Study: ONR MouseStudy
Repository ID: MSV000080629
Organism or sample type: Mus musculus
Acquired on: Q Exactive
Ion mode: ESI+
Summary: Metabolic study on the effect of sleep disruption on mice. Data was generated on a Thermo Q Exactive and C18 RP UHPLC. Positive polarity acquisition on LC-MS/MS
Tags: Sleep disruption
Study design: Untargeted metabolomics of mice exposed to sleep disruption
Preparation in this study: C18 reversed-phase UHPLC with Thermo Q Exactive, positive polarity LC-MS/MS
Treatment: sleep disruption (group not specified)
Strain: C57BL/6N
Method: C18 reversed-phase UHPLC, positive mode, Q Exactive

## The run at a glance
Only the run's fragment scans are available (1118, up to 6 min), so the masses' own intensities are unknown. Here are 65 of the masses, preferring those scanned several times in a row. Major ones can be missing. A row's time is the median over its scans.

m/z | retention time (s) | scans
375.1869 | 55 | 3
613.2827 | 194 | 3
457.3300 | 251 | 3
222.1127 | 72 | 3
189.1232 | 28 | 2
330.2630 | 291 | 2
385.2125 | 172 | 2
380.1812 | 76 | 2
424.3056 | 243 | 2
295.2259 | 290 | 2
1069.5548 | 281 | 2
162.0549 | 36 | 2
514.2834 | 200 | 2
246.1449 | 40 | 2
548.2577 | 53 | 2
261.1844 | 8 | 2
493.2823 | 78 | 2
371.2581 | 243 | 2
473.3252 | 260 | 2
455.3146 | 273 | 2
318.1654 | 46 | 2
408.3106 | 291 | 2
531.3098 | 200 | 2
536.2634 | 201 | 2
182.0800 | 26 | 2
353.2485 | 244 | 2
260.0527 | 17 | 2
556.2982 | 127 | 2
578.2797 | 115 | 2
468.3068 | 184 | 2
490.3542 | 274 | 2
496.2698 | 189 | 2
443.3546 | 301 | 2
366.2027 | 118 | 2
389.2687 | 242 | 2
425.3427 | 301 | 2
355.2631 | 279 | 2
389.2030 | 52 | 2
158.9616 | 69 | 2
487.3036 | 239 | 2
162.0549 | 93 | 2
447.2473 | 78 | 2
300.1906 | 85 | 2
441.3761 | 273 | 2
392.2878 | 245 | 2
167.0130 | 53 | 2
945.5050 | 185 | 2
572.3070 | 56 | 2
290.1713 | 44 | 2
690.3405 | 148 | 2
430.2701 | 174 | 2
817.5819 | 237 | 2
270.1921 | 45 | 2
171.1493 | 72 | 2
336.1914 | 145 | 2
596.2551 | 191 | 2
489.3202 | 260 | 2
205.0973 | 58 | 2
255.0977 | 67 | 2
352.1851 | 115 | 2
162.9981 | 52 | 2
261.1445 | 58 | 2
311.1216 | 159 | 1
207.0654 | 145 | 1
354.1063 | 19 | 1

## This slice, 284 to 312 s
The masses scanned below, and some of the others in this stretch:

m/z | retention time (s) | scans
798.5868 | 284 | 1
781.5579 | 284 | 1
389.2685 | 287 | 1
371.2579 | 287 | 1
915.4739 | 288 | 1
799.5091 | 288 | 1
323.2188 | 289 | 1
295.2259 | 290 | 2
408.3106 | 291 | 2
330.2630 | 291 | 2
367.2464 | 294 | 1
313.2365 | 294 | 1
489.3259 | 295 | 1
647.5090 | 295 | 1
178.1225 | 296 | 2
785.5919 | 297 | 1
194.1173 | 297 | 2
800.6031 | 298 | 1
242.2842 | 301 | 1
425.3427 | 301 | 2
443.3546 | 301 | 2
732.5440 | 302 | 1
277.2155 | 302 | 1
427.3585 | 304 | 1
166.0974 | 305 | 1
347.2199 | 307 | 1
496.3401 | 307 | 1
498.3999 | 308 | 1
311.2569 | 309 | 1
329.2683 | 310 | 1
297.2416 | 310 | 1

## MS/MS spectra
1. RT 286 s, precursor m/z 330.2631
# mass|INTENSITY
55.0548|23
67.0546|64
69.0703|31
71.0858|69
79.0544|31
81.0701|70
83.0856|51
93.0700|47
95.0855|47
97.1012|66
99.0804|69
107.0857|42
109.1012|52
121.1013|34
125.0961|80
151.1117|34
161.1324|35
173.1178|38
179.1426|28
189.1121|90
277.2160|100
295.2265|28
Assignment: Ion formula C18H36NO4+; adduct and structure open.
Annotated peaks:
55.0548 C4H7+
67.0546 C5H7+
69.0703 C5H9+
71.0858 C5H11+
79.0544 C6H7+
81.0701 C6H9+
83.0856 C6H11+
93.0700 C7H9+
95.0855 C7H11+
97.1012 C7H13+
99.0804 C6H11O+
107.0857 C8H11+
109.1012 C8H13+
121.1013 C9H13+
125.0961 C8H13O+
151.1117 C10H15O+
161.1324 C12H17+
173.1178 C9H17O3+
179.1426 C12H19O+
189.1121 C9H17O4+
277.2160 C18H29O2+ loss of 2 H2O + NH3
295.2265 C18H31O3+ loss of H2O + NH3

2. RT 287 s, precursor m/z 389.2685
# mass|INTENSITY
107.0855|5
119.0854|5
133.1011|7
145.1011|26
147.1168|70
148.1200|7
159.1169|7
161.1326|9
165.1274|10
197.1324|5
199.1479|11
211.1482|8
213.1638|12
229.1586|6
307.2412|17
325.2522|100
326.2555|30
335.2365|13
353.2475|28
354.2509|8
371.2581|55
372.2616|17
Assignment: Ion formula C24H37O4+; adduct and structure open. Likely class: Steroids and steroid derivatives.
Annotated peaks:
107.0855 C8H11+
119.0854 C9H11+
133.1011 C10H13+
145.1011 C11H13+
147.1168 C11H15+
159.1169 C12H15+
161.1326 C12H17+
165.1274 C11H17O+
197.1324 C15H17+
199.1479 C15H19+
211.1482 C16H19+
213.1638 C16H21+
229.1586 C16H21O+
307.2412 C23H31+
325.2522 C23H33O+ loss of CH2O2 + H2O
335.2365 C24H31O+ loss of 3 H2O
353.2475 C24H33O2+ loss of 2 H2O
371.2581 C24H35O3+ loss of H2O

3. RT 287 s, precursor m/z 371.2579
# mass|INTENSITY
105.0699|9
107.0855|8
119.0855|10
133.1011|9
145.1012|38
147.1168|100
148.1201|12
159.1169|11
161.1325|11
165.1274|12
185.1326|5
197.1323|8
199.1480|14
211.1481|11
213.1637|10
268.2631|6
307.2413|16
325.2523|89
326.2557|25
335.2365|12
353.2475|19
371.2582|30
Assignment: Ion formula C24H35O3+; adduct and structure open. Likely class: Steroids and steroid derivatives.
Annotated peaks:
105.0699 C8H9+
107.0855 C8H11+
119.0855 C9H11+
133.1011 C10H13+
145.1012 C11H13+
147.1168 C11H15+
159.1169 C12H15+
161.1325 C12H17+
165.1274 C11H17O+
185.1326 C14H17+
197.1323 C15H17+
199.1480 C15H19+
211.1481 C16H19+
213.1637 C16H21+
307.2413 C23H31+ loss of CH2O2 + H2O
325.2523 C23H33O+ loss of CH2O2
335.2365 C24H31O+ loss of 2 H2O
353.2475 C24H33O2+ loss of H2O
371.2582 C24H35O3+ (precursor)

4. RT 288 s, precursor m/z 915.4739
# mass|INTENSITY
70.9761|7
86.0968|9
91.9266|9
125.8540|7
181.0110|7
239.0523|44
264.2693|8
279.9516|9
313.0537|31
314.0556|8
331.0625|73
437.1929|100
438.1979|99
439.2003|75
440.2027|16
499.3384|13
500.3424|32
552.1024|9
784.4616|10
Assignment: Ion C47H72NaO16+, likely [M+Na]+ of C47H72O16; structure open. This scan alone may not settle the call.
Annotated peaks:
181.0110 C6H6NaO5+
239.0523 C9H12NaO6+
313.0537 C11H14NaO9+
331.0625 C11H16NaO10+
437.1929 C24H30NaO6+
438.1979 C33H26O+•

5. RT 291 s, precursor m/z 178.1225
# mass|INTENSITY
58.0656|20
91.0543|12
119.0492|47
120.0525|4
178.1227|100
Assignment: Ion formula C11H16NO+; adduct and structure open. Likely class: Benzene and substituted derivatives.
Chance of each structure for C11H16NO [M]+:
(3-formylphenyl)methyl-trimethylazanium, C[N+](C)(C)Cc1cccc(C=O)c1, p=0.34
(2-formylphenyl)methyl-trimethylazanium, C[N+](C)(C)Cc1ccccc1C=O, p=0.27
trimethyl(phenacyl)azanium, C[N+](C)(C)CC(=O)c1ccccc1, p=0.16
(4-formylphenyl)methyl-trimethylazanium, C[N+](C)(C)Cc1ccc(C=O)cc1, p=0.04
not listed, p=0.19
Annotated peaks:
58.0656 C3H8N+
91.0543 C7H7+ loss of C4H9NO
119.0492 C8H7O+ loss of C3H9N
178.1227 C11H16NO+ (precursor)

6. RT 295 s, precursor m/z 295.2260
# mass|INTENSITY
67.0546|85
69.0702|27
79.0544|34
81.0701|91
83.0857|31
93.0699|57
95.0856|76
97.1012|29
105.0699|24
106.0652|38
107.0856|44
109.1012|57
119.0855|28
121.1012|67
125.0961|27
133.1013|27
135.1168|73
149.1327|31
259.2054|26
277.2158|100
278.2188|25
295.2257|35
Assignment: Ion formula C18H31O3+; adduct and structure open.
Annotated peaks:
67.0546 C5H7+
69.0702 C5H9+
79.0544 C6H7+
81.0701 C6H9+
83.0857 C6H11+
93.0699 C7H9+
95.0856 C7H11+
97.1012 C7H13+
105.0699 C8H9+
107.0856 C8H11+
109.1012 C8H13+
119.0855 C9H11+
121.1012 C9H13+
125.0961 C8H13O+
133.1013 C10H13+
135.1168 C10H15+
149.1327 C11H17+
259.2054 C18H27O+ loss of 2 H2O
277.2158 C18H29O2+ loss of H2O
295.2257 C18H31O3+ (precursor)

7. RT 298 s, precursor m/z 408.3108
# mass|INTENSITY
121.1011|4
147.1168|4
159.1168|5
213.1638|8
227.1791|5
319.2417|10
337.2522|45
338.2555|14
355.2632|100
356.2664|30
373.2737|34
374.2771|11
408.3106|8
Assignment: Ion formula C24H42NO4+; adduct and structure open. Likely class: Steroids and steroid derivatives.
Annotated peaks:
121.1011 C9H13+
147.1168 C11H15+
159.1168 C12H15+
213.1638 C16H21+
319.2417 C24H31+
337.2522 C24H33O+
355.2632 C24H35O2+ loss of 2 H2O + NH3
373.2737 C24H37O3+ loss of H2O + NH3
408.3106 C24H42NO4+ (precursor)

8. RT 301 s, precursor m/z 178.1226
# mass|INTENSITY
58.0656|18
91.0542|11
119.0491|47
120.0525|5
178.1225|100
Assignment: Ion formula C11H16NO+; adduct and structure open. Likely class: Benzene and substituted derivatives.
Chance of each structure for C11H16NO [M]+:
(3-formylphenyl)methyl-trimethylazanium, C[N+](C)(C)Cc1cccc(C=O)c1, p=0.34
(2-formylphenyl)methyl-trimethylazanium, C[N+](C)(C)Cc1ccccc1C=O, p=0.27
trimethyl(phenacyl)azanium, C[N+](C)(C)CC(=O)c1ccccc1, p=0.16
(4-formylphenyl)methyl-trimethylazanium, C[N+](C)(C)Cc1ccc(C=O)cc1, p=0.04
not listed, p=0.19
Annotated peaks:
58.0656 C3H8N+
91.0542 C7H7+ loss of C4H9NO
119.0491 C8H7O+ loss of C3H9N
178.1225 C11H16NO+ (precursor)

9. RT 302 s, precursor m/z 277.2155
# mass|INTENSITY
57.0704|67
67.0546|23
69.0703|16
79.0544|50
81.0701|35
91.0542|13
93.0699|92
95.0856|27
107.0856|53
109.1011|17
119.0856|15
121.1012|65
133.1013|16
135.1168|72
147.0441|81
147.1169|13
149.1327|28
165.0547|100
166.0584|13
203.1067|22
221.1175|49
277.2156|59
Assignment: Ion formula C18H29O2+; adduct and structure open.
Annotated peaks:
57.0704 C4H9+
67.0546 C5H7+
69.0703 C5H9+
79.0544 C6H7+
81.0701 C6H9+
91.0542 C7H7+
93.0699 C7H9+
95.0856 C7H11+
107.0856 C8H11+
109.1011 C8H13+
119.0856 C9H11+
121.1012 C9H13+
133.1013 C10H13+
135.1168 C10H15+
147.1169 C11H15+
149.1327 C11H17+
277.2156 C18H29O2+ (precursor)

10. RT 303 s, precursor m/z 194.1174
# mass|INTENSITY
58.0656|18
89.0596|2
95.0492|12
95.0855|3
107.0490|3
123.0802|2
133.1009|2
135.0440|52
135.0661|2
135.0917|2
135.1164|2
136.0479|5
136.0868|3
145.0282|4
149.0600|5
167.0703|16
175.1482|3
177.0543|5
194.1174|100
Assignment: Ion formula C11H16NO2+; adduct and structure open.
Annotated peaks:
58.0656 C3H8N+
95.0492 C6H7O+ loss of C5H9NO
95.0855 C7H11+ loss of C4H5NO2
107.0490 C7H7O+ loss of C4H9NO
123.0802 C8H11O+ loss of C3H5NO
133.1009 C10H13+ loss of CH3NO2
135.0440 C8H7O2+ loss of C3H9N
135.1164 C10H15+ loss of CHNO2
149.0600 C9H9O2+ loss of C2H7N
194.1174 C11H16NO2+ (precursor)

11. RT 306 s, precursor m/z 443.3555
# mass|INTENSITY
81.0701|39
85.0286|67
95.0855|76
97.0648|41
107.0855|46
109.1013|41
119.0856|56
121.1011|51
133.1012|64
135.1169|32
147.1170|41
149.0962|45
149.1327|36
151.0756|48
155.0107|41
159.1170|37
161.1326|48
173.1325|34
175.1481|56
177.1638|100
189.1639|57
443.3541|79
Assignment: Best ion formula, uncertain: C25H48NO5+. What was isolated is the M+1 isotope of that ion.

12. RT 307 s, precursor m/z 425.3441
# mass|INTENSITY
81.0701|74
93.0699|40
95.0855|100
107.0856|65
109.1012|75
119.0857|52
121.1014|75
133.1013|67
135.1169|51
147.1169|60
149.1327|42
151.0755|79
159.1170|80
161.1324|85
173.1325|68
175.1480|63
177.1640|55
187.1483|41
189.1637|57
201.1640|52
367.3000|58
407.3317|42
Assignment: Ion formula C29H45O2+; adduct and structure open. Likely class: Steroids and steroid derivatives.
Annotated peaks:
81.0701 C6H9+
93.0699 C7H9+
95.0855 C7H11+
107.0856 C8H11+
109.1012 C8H13+
119.0857 C9H11+
121.1014 C9H13+
133.1013 C10H13+
135.1169 C10H15+
147.1169 C11H15+
149.1327 C11H17+
151.0755 C9H11O2+
159.1170 C12H15+
161.1324 C12H17+
173.1325 C13H17+
175.1480 C13H19+
177.1640 C13H21+
187.1483 C14H19+
189.1637 C14H21+
201.1640 C15H21+
367.3000 C26H39O+ loss of C3H6O
407.3317 C29H43O+ loss of H2O

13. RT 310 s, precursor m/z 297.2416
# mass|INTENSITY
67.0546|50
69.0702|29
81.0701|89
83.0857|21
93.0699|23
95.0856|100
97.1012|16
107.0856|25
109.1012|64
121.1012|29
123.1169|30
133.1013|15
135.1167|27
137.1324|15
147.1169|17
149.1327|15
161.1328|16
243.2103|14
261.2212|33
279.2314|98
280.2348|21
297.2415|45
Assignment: Ion formula C18H33O3+; adduct and structure open.
Annotated peaks:
67.0546 C5H7+
69.0702 C5H9+
81.0701 C6H9+
83.0857 C6H11+
93.0699 C7H9+
95.0856 C7H11+
97.1012 C7H13+
107.0856 C8H11+
109.1012 C8H13+
121.1012 C9H13+
123.1169 C9H15+
133.1013 C10H13+
135.1167 C10H15+
137.1324 C10H17+
147.1169 C11H15+
149.1327 C11H17+
161.1328 C12H17+
243.2103 C18H27+ loss of 3 H2O
261.2212 C18H29O+ loss of 2 H2O
279.2314 C18H31O2+ loss of H2O
297.2415 C18H33O3+ (precursor)

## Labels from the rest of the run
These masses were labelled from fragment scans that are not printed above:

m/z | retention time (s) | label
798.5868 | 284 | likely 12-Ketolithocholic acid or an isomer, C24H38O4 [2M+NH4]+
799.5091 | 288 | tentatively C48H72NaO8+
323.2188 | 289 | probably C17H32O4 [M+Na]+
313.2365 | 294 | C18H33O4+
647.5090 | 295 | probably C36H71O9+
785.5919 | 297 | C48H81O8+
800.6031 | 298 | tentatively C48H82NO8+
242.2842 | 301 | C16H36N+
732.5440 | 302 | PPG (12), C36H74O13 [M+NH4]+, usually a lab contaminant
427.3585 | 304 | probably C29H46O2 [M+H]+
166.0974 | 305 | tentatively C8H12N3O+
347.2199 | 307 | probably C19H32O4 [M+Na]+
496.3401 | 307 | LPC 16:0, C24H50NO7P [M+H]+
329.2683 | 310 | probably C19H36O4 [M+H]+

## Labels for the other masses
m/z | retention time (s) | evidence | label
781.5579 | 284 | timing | probably [2M+H]+ of the molecule that gives 798.5868 (likely 12-Ketolithocholic acid or an isomer)
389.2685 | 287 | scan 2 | C24H37O4+
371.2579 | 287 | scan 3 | C24H35O3+
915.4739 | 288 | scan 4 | probably C47H72O16 [M+Na]+
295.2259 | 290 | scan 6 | C18H31O3+
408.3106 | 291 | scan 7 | C24H42NO4+
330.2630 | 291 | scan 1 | C18H36NO4+
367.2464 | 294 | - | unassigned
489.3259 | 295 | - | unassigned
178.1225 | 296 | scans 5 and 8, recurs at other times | C11H16NO+ (perhaps background, or a peak's tail)
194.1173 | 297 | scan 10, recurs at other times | C11H16NO2+ (perhaps background, or a peak's tail)
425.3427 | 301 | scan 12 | C29H45O2+
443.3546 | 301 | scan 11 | perhaps an isotope peak of C25H48NO5+
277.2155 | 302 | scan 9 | C18H29O2+
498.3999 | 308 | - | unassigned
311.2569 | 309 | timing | probably [M+H-H2O]+ of the molecule that gives 329.2683 (C19H36O4)
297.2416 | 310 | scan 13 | C18H33O3+

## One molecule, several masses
- At 284 s, 2 masses probably come from one molecule, likely 12-Ketolithocholic acid or an isomer (C24H38O4): 798.5868 [2M+NH4]+ and 781.5579 [2M+H]+.
- At 310 s, 2 masses probably come from one molecule, C19H36O4: 329.2683 [M+H]+ and 311.2569 [M+H-H2O]+.